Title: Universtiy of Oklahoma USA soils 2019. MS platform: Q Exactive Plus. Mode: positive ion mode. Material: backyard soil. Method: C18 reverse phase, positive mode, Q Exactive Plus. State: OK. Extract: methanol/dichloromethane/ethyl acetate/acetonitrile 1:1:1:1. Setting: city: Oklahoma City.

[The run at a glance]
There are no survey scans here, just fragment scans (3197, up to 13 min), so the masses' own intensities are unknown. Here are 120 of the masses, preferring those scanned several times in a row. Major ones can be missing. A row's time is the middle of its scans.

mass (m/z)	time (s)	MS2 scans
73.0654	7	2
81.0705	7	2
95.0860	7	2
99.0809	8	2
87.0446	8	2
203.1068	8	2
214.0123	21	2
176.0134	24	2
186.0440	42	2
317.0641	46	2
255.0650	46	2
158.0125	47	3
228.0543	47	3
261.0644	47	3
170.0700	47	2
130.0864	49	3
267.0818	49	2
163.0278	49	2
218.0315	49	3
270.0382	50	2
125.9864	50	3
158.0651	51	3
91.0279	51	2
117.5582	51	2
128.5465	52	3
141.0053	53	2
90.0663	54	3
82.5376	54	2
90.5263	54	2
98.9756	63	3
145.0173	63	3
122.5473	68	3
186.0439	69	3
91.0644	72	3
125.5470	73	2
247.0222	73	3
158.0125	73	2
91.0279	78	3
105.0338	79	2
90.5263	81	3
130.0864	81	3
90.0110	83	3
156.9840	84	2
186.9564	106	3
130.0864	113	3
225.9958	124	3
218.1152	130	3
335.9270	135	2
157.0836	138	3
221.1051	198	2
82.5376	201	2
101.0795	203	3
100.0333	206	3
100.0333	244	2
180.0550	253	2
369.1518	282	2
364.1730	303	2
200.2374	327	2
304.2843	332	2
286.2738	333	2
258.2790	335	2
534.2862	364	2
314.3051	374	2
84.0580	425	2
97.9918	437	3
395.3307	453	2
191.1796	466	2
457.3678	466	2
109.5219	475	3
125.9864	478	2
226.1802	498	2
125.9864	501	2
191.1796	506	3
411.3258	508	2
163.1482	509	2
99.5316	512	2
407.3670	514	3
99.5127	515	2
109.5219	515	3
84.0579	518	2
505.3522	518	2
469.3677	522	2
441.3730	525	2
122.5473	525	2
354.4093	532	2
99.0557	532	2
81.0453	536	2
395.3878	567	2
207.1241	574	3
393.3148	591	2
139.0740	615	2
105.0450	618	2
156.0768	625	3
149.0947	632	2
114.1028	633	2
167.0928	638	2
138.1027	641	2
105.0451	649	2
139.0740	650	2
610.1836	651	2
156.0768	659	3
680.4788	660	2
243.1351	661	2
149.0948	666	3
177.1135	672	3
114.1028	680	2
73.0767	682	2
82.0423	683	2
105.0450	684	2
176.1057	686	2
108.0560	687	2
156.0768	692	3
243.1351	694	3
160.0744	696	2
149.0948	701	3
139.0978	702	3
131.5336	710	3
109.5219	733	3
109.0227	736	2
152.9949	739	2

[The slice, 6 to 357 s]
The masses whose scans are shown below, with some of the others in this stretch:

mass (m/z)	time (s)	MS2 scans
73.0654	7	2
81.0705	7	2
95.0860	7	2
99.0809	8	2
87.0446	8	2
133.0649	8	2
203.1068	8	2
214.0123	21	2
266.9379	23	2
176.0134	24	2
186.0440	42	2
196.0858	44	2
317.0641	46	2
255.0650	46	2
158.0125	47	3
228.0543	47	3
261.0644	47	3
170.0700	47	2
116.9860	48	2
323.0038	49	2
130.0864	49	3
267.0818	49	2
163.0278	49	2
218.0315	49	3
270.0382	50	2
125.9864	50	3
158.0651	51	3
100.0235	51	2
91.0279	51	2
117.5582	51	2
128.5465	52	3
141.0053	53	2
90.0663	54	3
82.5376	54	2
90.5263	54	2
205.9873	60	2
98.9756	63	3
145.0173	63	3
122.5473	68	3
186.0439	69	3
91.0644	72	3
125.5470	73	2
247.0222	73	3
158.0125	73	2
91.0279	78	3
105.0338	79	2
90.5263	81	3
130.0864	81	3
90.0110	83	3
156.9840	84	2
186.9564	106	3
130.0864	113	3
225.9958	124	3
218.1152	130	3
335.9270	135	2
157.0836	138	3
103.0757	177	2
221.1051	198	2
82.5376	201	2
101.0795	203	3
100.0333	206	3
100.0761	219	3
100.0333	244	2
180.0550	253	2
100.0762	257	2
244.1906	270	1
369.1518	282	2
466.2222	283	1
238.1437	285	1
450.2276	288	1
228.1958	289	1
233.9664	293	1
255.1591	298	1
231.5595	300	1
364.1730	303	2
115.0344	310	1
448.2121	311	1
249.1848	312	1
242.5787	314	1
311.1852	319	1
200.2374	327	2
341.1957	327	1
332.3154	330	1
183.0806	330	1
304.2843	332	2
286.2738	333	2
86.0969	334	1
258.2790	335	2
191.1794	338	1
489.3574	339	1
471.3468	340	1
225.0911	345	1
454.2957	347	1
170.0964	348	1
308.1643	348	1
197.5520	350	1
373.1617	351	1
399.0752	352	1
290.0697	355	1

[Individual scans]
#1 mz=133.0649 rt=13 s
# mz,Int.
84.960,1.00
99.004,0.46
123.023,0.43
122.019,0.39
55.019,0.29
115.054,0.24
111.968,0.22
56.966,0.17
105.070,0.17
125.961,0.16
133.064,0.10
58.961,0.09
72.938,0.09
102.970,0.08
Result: The ion is C9H9O+. Much of the strong signal is not assigned to this ion.

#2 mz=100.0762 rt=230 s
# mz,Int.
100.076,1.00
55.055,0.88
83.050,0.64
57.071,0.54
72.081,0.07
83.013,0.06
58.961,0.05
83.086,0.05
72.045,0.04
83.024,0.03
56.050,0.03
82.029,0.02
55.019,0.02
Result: The ion is C5H10NO+. (p = 1.00).
Peaks: m/z 55.055 C4H7+ loss of CH3NO | m/z 57.071 C4H9+ loss of HNCO | m/z 72.045 C3H6NO+ loss of C2H4 | m/z 72.081 C4H10N+ loss of CO | m/z 83.050 C5H7O+ loss of NH3 | m/z 100.076 precursor

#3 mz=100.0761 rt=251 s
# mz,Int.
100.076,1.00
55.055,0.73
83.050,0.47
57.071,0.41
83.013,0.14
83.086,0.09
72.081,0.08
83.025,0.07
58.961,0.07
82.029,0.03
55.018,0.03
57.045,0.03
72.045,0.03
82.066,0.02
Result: The ion is C5H10NO+. (p = 1.00).
Peaks: m/z 55.055 C4H7+ loss of CH3NO | m/z 57.071 C4H9+ loss of HNCO | m/z 72.081 C4H10N+ loss of CO | m/z 83.050 C5H7O+ loss of NH3 | m/z 100.076 precursor

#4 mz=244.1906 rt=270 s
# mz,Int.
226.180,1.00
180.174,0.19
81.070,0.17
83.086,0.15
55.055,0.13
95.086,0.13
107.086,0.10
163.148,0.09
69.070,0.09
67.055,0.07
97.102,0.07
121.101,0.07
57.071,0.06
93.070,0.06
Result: Ion C13H26NO3+, likely [M+H]+ of C13H25NO3; structure open. (p = 0.97). Class: Fatty Acyls.
Ranked candidates for C13H25NO3 [M+H]+: 13-amino-13-oxotridecanoic acid, NC(=O)CCCCCCCCCCCC(=O)O (in silico) 0.21 | something else 0.79
Peaks: m/z 55.055 C4H7+ loss of C9H19NO3 | m/z 57.071 C4H9+ loss of C9H17NO3 | m/z 67.055 C5H7+ loss of C8H19NO3 | m/z 69.070 C5H9+ loss of C8H17NO3 | m/z 81.070 C6H9+ loss of C7H17NO3 | m/z 83.086 C6H11+ loss of C7H15NO3 | m/z 93.070 C7H9+ | m/z 95.086 C7H11+ loss of C6H15NO3 | m/z 97.102 C7H13+ loss of C6H13NO3 | m/z 107.086 C8H11+ | m/z 121.101 C9H13+ | m/z 163.148 C12H19+ | m/z 180.174 C12H22N+ loss of CH2O2 + H2O | m/z 226.180 C13H24NO2+ loss of H2O

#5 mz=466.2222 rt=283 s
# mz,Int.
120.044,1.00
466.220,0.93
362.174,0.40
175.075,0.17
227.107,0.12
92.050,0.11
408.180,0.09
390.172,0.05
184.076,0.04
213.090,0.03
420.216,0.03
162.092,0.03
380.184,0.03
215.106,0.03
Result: The ion is C27H32NO6+. (p = 0.97).
Ranked candidates: CC1(C)OC23CCC4(C)C(O)(CCC(CC(=O)c5ccccc5N)C4(C)C(=O)O)C2=CC(=O)C1O3 as [M+H-H2O]+ 0.12 | CC1(C)OC23CCC4(C)C(O)(CCC5CC(=O)c6ccccc6NC(=O)C54C)C2=CC(=O)C1O3 as [M+H]+ (in silico) 0.07 | something else 0.81
Peaks: m/z 92.050 C6H6N+ | m/z 120.044 C7H6NO+ | m/z 175.075 C11H11O2+ | m/z 184.076 C12H10NO+ | m/z 227.107 C15H15O2+ | m/z 362.174 C23H24NO3+ loss of C4H8O3 | m/z 408.180 C24H26NO5+ loss of C3H6O | m/z 466.220 precursor

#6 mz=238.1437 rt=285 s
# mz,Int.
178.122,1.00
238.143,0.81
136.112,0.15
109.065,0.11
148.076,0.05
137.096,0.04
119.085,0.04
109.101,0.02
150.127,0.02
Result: Ion C13H20NO3+, likely [M+H]+ of C13H19NO3; structure open. (p = 0.88). Class: Azoles.
Peaks: m/z 109.065 C7H9O+ loss of C6H11NO2 | m/z 136.112 C9H14N+ loss of C4H6O3 | m/z 137.096 C9H13O+ loss of C4H7NO2 | m/z 148.076 C9H10NO+ loss of C4H10O2 | m/z 178.122 C11H16NO+ loss of C2H4O2 | m/z 238.143 precursor

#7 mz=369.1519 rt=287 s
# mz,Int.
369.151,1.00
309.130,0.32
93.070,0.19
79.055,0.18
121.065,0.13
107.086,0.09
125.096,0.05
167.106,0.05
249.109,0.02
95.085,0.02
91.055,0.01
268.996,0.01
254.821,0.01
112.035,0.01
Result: Ion C16H26NaO8+, likely [M+Na]+ of C16H26O8; structure open. (p = 0.91). Class: Carboxylic acids and derivatives.
Ranked candidates for C16H26O8 [M+Na]+: (3,5,6-triacetyloxy-2-methylheptyl) acetate, CC(=O)OCC(C)C(CC(OC(C)=O)C(C)OC(C)=O)OC(C)=O 0.10 | (2,3,4-triacetyloxy-5-methylheptyl) acetate, CCC(C)C(OC(C)=O)C(OC(C)=O)C(COC(C)=O)OC(C)=O 0.05 | something else 0.85
Peaks: m/z 79.055 C6H7+ | m/z 91.055 C7H7+ | m/z 93.070 C7H9+ | m/z 95.085 C7H11+ | m/z 107.086 C8H11+ | m/z 121.065 C8H9O+ | m/z 125.096 C8H13O+ | m/z 167.106 C10H15O2+ | m/z 249.109 C12H18NaO4+ loss of C4H8O4 | m/z 309.130 C14H22NaO6+ loss of C2H4O2 | m/z 369.151 precursor

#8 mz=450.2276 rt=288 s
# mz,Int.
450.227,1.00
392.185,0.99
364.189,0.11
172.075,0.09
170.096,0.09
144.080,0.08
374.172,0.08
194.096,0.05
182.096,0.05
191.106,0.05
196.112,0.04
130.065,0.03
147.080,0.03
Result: Ion formula probably C27H32NO5+. (p = 0.74).
Ranked candidates for C27H31NO5 [M+H]+: CC1(C)OC23CCC4(C)C(O)(C2=CC(=O)C1O3)C(O)CC1Cc2c([nH]c3ccccc23)C14C 0.39 | something else 0.61
Peaks: m/z 144.080 C10H10N+ | m/z 170.096 C12H12N+ | m/z 172.075 C11H10NO+ | m/z 182.096 C13H12N+ | m/z 191.106 C12H15O2+ | m/z 194.096 C14H12N+ | m/z 196.112 C14H14N+ | m/z 392.185 C24H26NO4+ loss of C3H6O | m/z 450.227 precursor

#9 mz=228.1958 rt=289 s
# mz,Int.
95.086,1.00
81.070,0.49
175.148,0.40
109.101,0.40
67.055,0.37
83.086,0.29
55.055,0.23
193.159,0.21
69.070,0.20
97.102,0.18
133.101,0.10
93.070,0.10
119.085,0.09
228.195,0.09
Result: The ion is C13H26NO2+. (p = 1.00).
Peaks: m/z 55.055 C4H7+ loss of C9H19NO2 | m/z 67.055 C5H7+ loss of C8H19NO2 | m/z 69.070 C5H9+ loss of C8H17NO2 | m/z 81.070 C6H9+ loss of C7H17NO2 | m/z 83.086 C6H11+ loss of C7H15NO2 | m/z 93.070 C7H9+ | m/z 95.086 C7H11+ loss of C6H15NO2 | m/z 97.102 C7H13+ loss of C6H13NO2 | m/z 109.101 C8H13+ loss of C5H13NO2 | m/z 119.085 C9H11+ | m/z 133.101 C10H13+ | m/z 175.148 C13H19+ loss of 2 H2O + NH3 | m/z 193.159 C13H21O+ loss of H2O + NH3 | m/z 228.195 precursor

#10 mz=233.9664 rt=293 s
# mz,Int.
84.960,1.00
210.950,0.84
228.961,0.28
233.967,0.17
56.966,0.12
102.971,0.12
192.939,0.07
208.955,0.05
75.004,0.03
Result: Likely inorganic or metal-containing ion. (p = 0.80)

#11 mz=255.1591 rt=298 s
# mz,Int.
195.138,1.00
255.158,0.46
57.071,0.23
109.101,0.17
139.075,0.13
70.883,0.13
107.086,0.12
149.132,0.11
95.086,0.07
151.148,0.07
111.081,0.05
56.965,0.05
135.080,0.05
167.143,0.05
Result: Ion C14H23O4+, likely [M+H]+ of C14H22O4; structure open. (p = 0.88).
Peaks: m/z 57.071 C4H9+ loss of C10H14O4 | m/z 95.086 C7H11+ loss of C7H12O4 | m/z 107.086 C8H11+ loss of C6H12O4 | m/z 109.101 C8H13+ loss of C6H10O4 | m/z 111.081 C7H11O+ loss of C7H12O3 | m/z 135.080 C9H11O+ loss of C5H12O3 | m/z 139.075 C8H11O2+ loss of C6H12O2 | m/z 149.132 C11H17+ loss of C3H6O4 | m/z 151.148 C11H19+ loss of C3H4O4 | m/z 167.143 C11H19O+ loss of C3H4O3 | m/z 195.138 C12H19O2+ loss of C2H4O2 | m/z 255.158 precursor

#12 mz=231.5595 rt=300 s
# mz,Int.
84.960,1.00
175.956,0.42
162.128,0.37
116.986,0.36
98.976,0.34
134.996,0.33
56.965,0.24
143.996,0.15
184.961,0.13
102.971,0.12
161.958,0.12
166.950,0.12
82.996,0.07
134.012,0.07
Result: Likely inorganic or metal-containing ion. (p = 0.80)

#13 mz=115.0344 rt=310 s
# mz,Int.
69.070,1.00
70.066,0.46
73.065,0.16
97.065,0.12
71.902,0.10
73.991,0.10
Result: No annotation.

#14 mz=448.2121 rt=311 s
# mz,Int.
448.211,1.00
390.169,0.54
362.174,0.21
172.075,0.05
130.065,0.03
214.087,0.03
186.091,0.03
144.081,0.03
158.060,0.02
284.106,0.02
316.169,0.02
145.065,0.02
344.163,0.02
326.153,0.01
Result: Ion formula probably C27H30NO5+. (p = 0.74).
Peaks: m/z 130.065 C9H8N+ | m/z 144.081 C10H10N+ | m/z 158.060 C10H8NO+ | m/z 172.075 C11H10NO+ | m/z 186.091 C12H12NO+ | m/z 214.087 C13H12NO2+ | m/z 362.174 C23H24NO3+ loss of C4H6O2 | m/z 390.169 C24H24NO4+ loss of C3H6O | m/z 448.211 precursor

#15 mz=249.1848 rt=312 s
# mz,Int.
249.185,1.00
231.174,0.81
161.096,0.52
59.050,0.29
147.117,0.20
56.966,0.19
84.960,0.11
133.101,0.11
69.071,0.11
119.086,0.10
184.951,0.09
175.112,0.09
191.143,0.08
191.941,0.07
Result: Ion C16H25O2+, likely [M+H]+ of C16H24O2; structure open. (p = 0.78).
Peaks: m/z 59.050 C3H7O+ loss of C13H18O | m/z 69.071 C5H9+ loss of C11H16O2 | m/z 119.086 C9H11+ loss of C7H14O2 | m/z 133.101 C10H13+ loss of C6H12O2 | m/z 147.117 C11H15+ loss of C5H10O2 | m/z 161.096 C11H13O+ loss of C5H12O | m/z 175.112 C12H15O+ loss of C4H10O | m/z 191.143 C13H19O+ loss of C3H6O | m/z 231.174 C16H23O+ loss of H2O | m/z 249.185 precursor

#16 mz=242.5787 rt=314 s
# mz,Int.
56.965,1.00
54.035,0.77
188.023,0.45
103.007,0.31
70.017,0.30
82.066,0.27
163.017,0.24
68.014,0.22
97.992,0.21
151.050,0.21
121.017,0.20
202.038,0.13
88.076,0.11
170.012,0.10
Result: Unknown.

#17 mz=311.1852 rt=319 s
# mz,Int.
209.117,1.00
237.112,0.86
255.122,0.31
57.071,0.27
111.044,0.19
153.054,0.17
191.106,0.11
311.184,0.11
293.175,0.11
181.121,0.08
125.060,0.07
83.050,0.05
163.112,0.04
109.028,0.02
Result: The ion is C17H27O5+. (p = 0.99).
Peaks: m/z 57.071 C4H9+ | m/z 83.050 C5H7O+ | m/z 111.044 C6H7O2+ | m/z 125.060 C7H9O2+ loss of C10H18O3 | m/z 153.054 C8H9O3+ loss of C9H18O2 | m/z 163.112 C11H15O+ loss of C6H12O4 | m/z 191.106 C12H15O2+ loss of C5H12O3 | m/z 209.117 C12H17O3+ loss of C5H10O2 | m/z 237.112 C13H17O4+ loss of C4H10O | m/z 255.122 C13H19O5+ loss of C4H8 | m/z 293.175 C17H25O4+ loss of H2O | m/z 311.184 precursor

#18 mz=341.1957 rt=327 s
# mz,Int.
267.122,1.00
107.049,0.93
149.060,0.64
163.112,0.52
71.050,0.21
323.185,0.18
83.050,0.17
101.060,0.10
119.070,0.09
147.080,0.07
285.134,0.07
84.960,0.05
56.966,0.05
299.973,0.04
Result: The ion is C18H29O6+. (p = 1.00). Class: Benzene and substituted derivatives.
Peaks: m/z 71.050 C4H7O+ | m/z 83.050 C5H7O+ | m/z 101.060 C5H9O2+ | m/z 107.049 C7H7O+ | m/z 119.070 C5H11O3+ | m/z 147.080 C10H11O+ loss of C8H18O5 | m/z 149.060 C9H9O2+ loss of C9H20O4 | m/z 163.112 C11H15O+ loss of C7H14O5 | m/z 267.122 C14H19O5+ loss of C4H10O | m/z 285.134 C14H21O6+ loss of C4H8 | m/z 323.185 C18H27O5+ loss of H2O

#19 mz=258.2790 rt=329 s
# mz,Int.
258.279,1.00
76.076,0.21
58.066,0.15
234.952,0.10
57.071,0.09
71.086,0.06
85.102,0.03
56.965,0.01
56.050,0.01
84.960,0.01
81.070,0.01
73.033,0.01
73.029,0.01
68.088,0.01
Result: Ion C16H36NO+, likely [M+H]+ of C16H35NO; structure open. (p = 0.97).
Peaks: m/z 56.050 C3H6N+ | m/z 57.071 C4H9+ | m/z 58.066 C3H8N+ | m/z 71.086 C5H11+ loss of C11H25NO | m/z 76.076 C3H10NO+ loss of C13H26 | m/z 85.102 C6H13+ loss of C10H23NO | m/z 258.279 precursor

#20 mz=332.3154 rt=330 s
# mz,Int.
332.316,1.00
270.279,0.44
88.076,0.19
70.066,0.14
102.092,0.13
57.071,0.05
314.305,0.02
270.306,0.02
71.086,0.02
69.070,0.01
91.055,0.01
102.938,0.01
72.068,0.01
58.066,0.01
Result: The ion is C19H42NO3+. (p = 0.99). Class: Organonitrogen compounds.
Peaks: m/z 57.071 C4H9+ | m/z 70.066 C4H8N+ | m/z 71.086 C5H11+ | m/z 88.076 C4H10NO+ | m/z 102.092 C5H12NO+ | m/z 270.279 C17H36NO+ loss of C2H6O2 | m/z 314.305 C19H40NO2+ loss of H2O | m/z 332.316 precursor

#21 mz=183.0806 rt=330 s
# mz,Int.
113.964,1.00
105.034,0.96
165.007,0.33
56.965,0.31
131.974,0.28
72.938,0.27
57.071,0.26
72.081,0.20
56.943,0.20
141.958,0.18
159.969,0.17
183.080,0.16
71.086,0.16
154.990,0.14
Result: The ion is C13H11O+. Much of the strong signal is not assigned to this ion.

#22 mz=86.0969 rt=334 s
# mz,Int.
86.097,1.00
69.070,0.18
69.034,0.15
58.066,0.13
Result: Ion C5H12N+, likely [M+H]+ of C5H11N; structure open. (p = 0.90).
Ranked candidates for C5H11N [M+H]+: Piperidine, C1CCNCC1 0.41 | 3-methylbutan-1-imine, CC(C)CC=N 0.10 | 2-methylbutan-1-imine, CCC(C)C=N 0.04 | something else 0.45
Peaks: m/z 58.066 C3H8N+ loss of C2H4 | m/z 69.070 C5H9+ loss of NH3 | m/z 86.097 precursor

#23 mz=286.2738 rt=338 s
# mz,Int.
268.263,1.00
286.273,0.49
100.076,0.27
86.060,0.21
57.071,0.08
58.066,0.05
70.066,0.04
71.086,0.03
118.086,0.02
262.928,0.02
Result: Ion C17H36NO2+, likely [M+H]+ of C17H35NO2; structure open. (p = 0.90).
Peaks: m/z 57.071 C4H9+ | m/z 58.066 C3H8N+ | m/z 70.066 C4H8N+ | m/z 86.060 C4H8NO+ | m/z 100.076 C5H10NO+ loss of C12H26O | m/z 268.263 C17H34NO+ loss of H2O | m/z 286.273 precursor

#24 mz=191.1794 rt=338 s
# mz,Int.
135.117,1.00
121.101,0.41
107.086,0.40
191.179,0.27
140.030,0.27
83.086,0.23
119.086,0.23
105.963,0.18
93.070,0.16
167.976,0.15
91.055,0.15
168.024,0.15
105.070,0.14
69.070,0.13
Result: The ion is C14H23+. (p = 1.00).
Peaks: m/z 69.070 C5H9+ loss of C9H14 | m/z 83.086 C6H11+ loss of C8H12 | m/z 91.055 C7H7+ loss of C7H16 | m/z 93.070 C7H9+ loss of C7H14 | m/z 105.070 C8H9+ loss of C6H14 | m/z 107.086 C8H11+ loss of C6H12 | m/z 119.086 C9H11+ loss of C5H12 | m/z 121.101 C9H13+ loss of C5H10 | m/z 135.117 C10H15+ loss of C4H8 | m/z 191.179 precursor

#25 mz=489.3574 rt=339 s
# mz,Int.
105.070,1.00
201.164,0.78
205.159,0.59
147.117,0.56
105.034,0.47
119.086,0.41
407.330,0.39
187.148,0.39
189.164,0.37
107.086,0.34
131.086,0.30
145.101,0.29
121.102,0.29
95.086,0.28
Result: Ion C30H49O5+, likely [M+H]+ of C30H48O5; structure open. (p = 0.95). Class: Prenol lipids.
Ranked candidates for C30H48O5 [M+H]+: euscaphic acid, CC1CCC2(C(=O)O)CCC3(C)C(=CCC4C5(C)CC(O)C(O)C(C)(C)C5CCC43C)C2C1(C)O 0.11 | Asiatic Acid, CC1CCC2(C(=O)O)CCC3(C)C(=CCC4C5(C)CC(O)C(O)C(C)(CO)C5CCC43C)C2C1C 0.09 | CC1CC(C(=O)O)C2CCC3(C)C(=CCC4C5(C)CC(O)C(O)C(C)(CO)C5CCC43C)C2C1C 0.05 | CC1CCC2(C(=O)O)CCC3(C)C(=CCC4C5(C)CCC(O)(O)C(C)(CO)C5CCC43C)C2C1C 0.03 | arjunic acid, CC1(C)CCC2(C(=O)O)CCC3(C)C(=CCC4C5(C)CC(O)C(O)C(C)(C)C5CCC43C)C2C1O 0.03 | something else 0.69
Peaks: m/z 95.086 C7H11+ | m/z 105.034 C7H5O+ | m/z 105.070 C8H9+ | m/z 107.086 C8H11+ | m/z 119.086 C9H11+ | m/z 121.102 C9H13+ | m/z 131.086 C10H11+ | m/z 145.101 C11H13+ | m/z 147.117 C11H15+ | m/z 187.148 C14H19+ | m/z 189.164 C14H21+ | m/z 201.164 C15H21+ | m/z 205.159 C14H21O+ | m/z 407.330 C29H43O+

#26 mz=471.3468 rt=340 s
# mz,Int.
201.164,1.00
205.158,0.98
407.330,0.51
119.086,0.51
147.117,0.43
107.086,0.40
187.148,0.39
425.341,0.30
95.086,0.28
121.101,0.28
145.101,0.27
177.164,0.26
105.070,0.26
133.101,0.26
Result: Comes out with scan 25, and the two masses fit one molecule, C30H48O5, as [M+H]+ there and [M+H-H2O]+ here. The ion is then C30H47O4+.
Peaks: m/z 95.086 C7H11+ | m/z 105.070 C8H9+ | m/z 107.086 C8H11+ | m/z 119.086 C9H11+ | m/z 121.101 C9H13+ | m/z 133.101 C10H13+ | m/z 145.101 C11H13+ | m/z 147.117 C11H15+ | m/z 177.164 C13H21+ | m/z 187.148 C14H19+ | m/z 201.164 C15H21+ | m/z 205.158 C14H21O+ | m/z 407.330 C29H43O+ loss of CH2O2 + H2O | m/z 425.341 C29H45O2+ loss of CH2O2

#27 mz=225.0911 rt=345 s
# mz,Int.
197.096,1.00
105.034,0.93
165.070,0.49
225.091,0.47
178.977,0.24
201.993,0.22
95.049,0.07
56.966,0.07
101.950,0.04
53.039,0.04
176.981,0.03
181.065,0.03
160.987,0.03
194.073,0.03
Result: The ion is C15H13O2+. (p = 1.00).
Peaks: m/z 95.049 C6H7O+ loss of C9H6O | m/z 105.034 C7H5O+ loss of C8H8O | m/z 165.070 C13H9+ loss of C2H4O2 | m/z 197.096 C14H13O+ loss of CO | m/z 225.091 precursor

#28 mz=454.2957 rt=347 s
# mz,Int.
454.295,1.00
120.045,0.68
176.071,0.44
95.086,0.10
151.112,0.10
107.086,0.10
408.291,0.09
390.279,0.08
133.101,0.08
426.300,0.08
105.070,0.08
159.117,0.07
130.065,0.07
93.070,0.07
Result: Ion formula probably C28H40NO4+. (p = 0.78).
Ranked candidates: CC(C)(O)C1CCC2(C)C(CCC3(C)C2CCC(CC(=O)c2ccccc2N)C3(C)C(=O)O)O1 as [M+H-H2O]+ 0.12 | CC(C)(O)C1CCC2(C)C(CCC3(C)C2CCC2CC(=O)c4ccccc4NC(=O)C23C)O1 as [M+H]+ (in silico) 0.10 | CC(C)(O)C1CCC2(C)C(CCC3(C)C2CCC2CC4(O)c5ccccc5N4C(=O)C23C)O1 as [M+H]+ (in silico) 0.04 | something else 0.74
Peaks: m/z 93.070 C7H9+ | m/z 95.086 C7H11+ | m/z 105.070 C8H9+ | m/z 107.086 C8H11+ | m/z 120.045 C7H6NO+ | m/z 130.065 C9H8N+ | m/z 133.101 C10H13+ | m/z 151.112 C10H15O+ | m/z 159.117 C12H15+ | m/z 176.071 C10H10NO2+ | m/z 390.279 C27H36NO+ loss of CH2O2 + H2O | m/z 408.291 C27H38NO2+ loss of CH2O2 | m/z 426.300 C27H40NO3+ loss of CO | m/z 454.295 precursor

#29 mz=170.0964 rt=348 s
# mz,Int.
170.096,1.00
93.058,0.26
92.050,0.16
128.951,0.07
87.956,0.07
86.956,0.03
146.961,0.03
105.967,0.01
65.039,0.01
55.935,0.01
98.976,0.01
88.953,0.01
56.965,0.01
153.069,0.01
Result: The ion is C12H12N+. (p = 1.00). Class: Benzene and substituted derivatives.
Peaks: m/z 92.050 C6H6N+ loss of C6H6 | m/z 93.058 C6H7N+• | m/z 170.096 precursor

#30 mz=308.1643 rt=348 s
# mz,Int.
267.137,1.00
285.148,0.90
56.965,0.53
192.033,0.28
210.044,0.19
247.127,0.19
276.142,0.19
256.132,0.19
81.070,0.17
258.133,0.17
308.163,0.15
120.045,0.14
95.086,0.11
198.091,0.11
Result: Ion formula probably C20H22NO2+. Much of the strong signal is not assigned to this ion.

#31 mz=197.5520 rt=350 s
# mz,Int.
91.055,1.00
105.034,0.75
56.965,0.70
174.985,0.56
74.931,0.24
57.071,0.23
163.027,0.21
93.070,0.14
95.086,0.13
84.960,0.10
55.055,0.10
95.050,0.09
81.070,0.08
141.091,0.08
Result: Unassigned.

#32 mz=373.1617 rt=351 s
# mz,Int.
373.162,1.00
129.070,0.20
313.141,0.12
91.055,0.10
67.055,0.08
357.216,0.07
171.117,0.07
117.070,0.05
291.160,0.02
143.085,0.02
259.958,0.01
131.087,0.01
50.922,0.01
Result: Ion C19H26NaO6+, likely [M+Na]+ of C19H26O6; structure open. (p = 0.98).
Peaks: m/z 67.055 C5H7+ | m/z 91.055 C7H7+ | m/z 117.070 C9H9+ | m/z 129.070 C10H9+ | m/z 143.085 C11H11+ | m/z 171.117 C13H15+ | m/z 291.160 C17H23O4+ loss of C2H3NaO2 | m/z 313.141 C17H22NaO4+ loss of C2H4O2 | m/z 373.162 precursor

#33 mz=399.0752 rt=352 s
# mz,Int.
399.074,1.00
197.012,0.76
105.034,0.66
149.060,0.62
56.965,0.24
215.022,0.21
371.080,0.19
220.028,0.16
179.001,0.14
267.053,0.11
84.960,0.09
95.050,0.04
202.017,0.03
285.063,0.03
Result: Precursor loses CO to 371.080. Small ions: 95.050 C6H7O+.

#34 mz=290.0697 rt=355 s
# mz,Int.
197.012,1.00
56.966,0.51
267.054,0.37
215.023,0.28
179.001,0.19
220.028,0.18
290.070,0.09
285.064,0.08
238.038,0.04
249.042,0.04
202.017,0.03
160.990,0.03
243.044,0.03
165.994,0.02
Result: Reads as calcium adduct ion (CaC13H16NO4+). (p = 0.84)

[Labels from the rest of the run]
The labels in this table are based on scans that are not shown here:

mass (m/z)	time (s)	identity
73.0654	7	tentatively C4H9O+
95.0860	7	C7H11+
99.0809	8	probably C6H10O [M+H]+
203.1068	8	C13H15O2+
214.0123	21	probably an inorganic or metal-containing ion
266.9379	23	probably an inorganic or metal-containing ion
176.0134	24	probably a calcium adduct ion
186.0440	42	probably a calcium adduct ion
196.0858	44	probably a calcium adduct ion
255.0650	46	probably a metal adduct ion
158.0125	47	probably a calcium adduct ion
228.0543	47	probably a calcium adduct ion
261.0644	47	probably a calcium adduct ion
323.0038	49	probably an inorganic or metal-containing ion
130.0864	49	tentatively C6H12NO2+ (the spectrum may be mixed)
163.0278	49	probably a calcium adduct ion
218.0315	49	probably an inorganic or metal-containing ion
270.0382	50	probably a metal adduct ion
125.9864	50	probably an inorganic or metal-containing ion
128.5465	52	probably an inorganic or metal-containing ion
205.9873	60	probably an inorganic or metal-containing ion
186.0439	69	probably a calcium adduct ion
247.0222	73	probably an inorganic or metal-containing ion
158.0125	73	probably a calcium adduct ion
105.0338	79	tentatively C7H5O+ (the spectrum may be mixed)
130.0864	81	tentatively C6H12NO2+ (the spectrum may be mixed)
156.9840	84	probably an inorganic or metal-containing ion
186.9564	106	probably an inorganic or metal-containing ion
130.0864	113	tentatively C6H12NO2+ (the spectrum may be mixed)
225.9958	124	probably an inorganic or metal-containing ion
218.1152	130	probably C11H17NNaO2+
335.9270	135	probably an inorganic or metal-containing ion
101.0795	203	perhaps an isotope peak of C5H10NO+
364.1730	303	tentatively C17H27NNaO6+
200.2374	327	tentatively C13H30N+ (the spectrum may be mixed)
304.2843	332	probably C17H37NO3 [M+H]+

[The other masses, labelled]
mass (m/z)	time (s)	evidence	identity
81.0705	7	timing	probably [M+H-H2O]+ of the molecule that gives 99.0809 (C6H10O)
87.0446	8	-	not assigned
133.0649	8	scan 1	probably C9H9O+ (the spectrum may be mixed)
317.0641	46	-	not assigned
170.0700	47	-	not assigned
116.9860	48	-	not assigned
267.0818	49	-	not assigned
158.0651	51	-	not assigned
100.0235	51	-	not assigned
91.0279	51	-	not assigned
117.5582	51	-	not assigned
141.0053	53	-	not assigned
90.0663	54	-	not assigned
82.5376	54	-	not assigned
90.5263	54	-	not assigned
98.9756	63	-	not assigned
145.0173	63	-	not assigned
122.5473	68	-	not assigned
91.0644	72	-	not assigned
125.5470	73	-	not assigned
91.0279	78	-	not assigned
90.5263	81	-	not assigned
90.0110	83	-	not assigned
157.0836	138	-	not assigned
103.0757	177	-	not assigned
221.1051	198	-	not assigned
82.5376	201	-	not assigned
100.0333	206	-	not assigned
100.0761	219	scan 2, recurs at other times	C5H10NO+ (perhaps background, or a peak's tail)
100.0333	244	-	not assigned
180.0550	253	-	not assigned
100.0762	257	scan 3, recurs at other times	C5H10NO+ (perhaps background, or a peak's tail)
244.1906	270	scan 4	probably C13H25NO3 [M+H]+
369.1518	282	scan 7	probably C16H26O8 [M+Na]+
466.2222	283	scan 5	C27H32NO6+
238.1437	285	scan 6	probably C13H19NO3 [M+H]+
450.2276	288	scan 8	tentatively C27H32NO5+
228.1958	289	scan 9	C13H26NO2+
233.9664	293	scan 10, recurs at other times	probably an inorganic or metal-containing ion (perhaps background, or a peak's tail)
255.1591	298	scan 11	probably C14H22O4 [M+H]+
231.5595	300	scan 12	probably an inorganic or metal-containing ion
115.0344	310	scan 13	not assigned
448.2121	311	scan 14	tentatively C27H30NO5+
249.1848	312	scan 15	probably C16H24O2 [M+H]+
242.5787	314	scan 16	not assigned
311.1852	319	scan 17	C17H27O5+
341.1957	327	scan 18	C18H29O6+
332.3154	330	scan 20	C19H42NO3+
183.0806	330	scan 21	probably C13H11O+ (the spectrum may be mixed)
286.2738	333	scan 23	probably C17H35NO2 [M+H]+
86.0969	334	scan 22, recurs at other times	probably C5H11N [M+H]+ (perhaps background, or a peak's tail)
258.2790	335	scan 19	probably C16H35NO [M+H]+
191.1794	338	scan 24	C14H23+
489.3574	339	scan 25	probably C30H48O5 [M+H]+
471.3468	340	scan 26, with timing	probably [M+H-H2O]+ of the molecule that gives 489.3574 (C30H48O5)
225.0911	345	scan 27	C15H13O2+
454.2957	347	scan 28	tentatively C28H40NO4+
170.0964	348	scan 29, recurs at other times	C12H12N+ (perhaps background, or a peak's tail)
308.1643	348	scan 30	tentatively C20H22NO2+ (the spectrum may be mixed)
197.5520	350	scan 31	not assigned
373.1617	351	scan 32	probably C19H26O6 [M+Na]+
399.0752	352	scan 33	not assigned
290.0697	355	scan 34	probably a calcium adduct ion

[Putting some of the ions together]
- At 8 s, 2 masses probably come from one molecule, C6H10O: 99.0809 [M+H]+ and 81.0705 [M+H-H2O]+.
- At 339 s, 2 masses probably come from one molecule, C30H48O5: 489.3574 [M+H]+ and 471.3468 [M+H-H2O]+.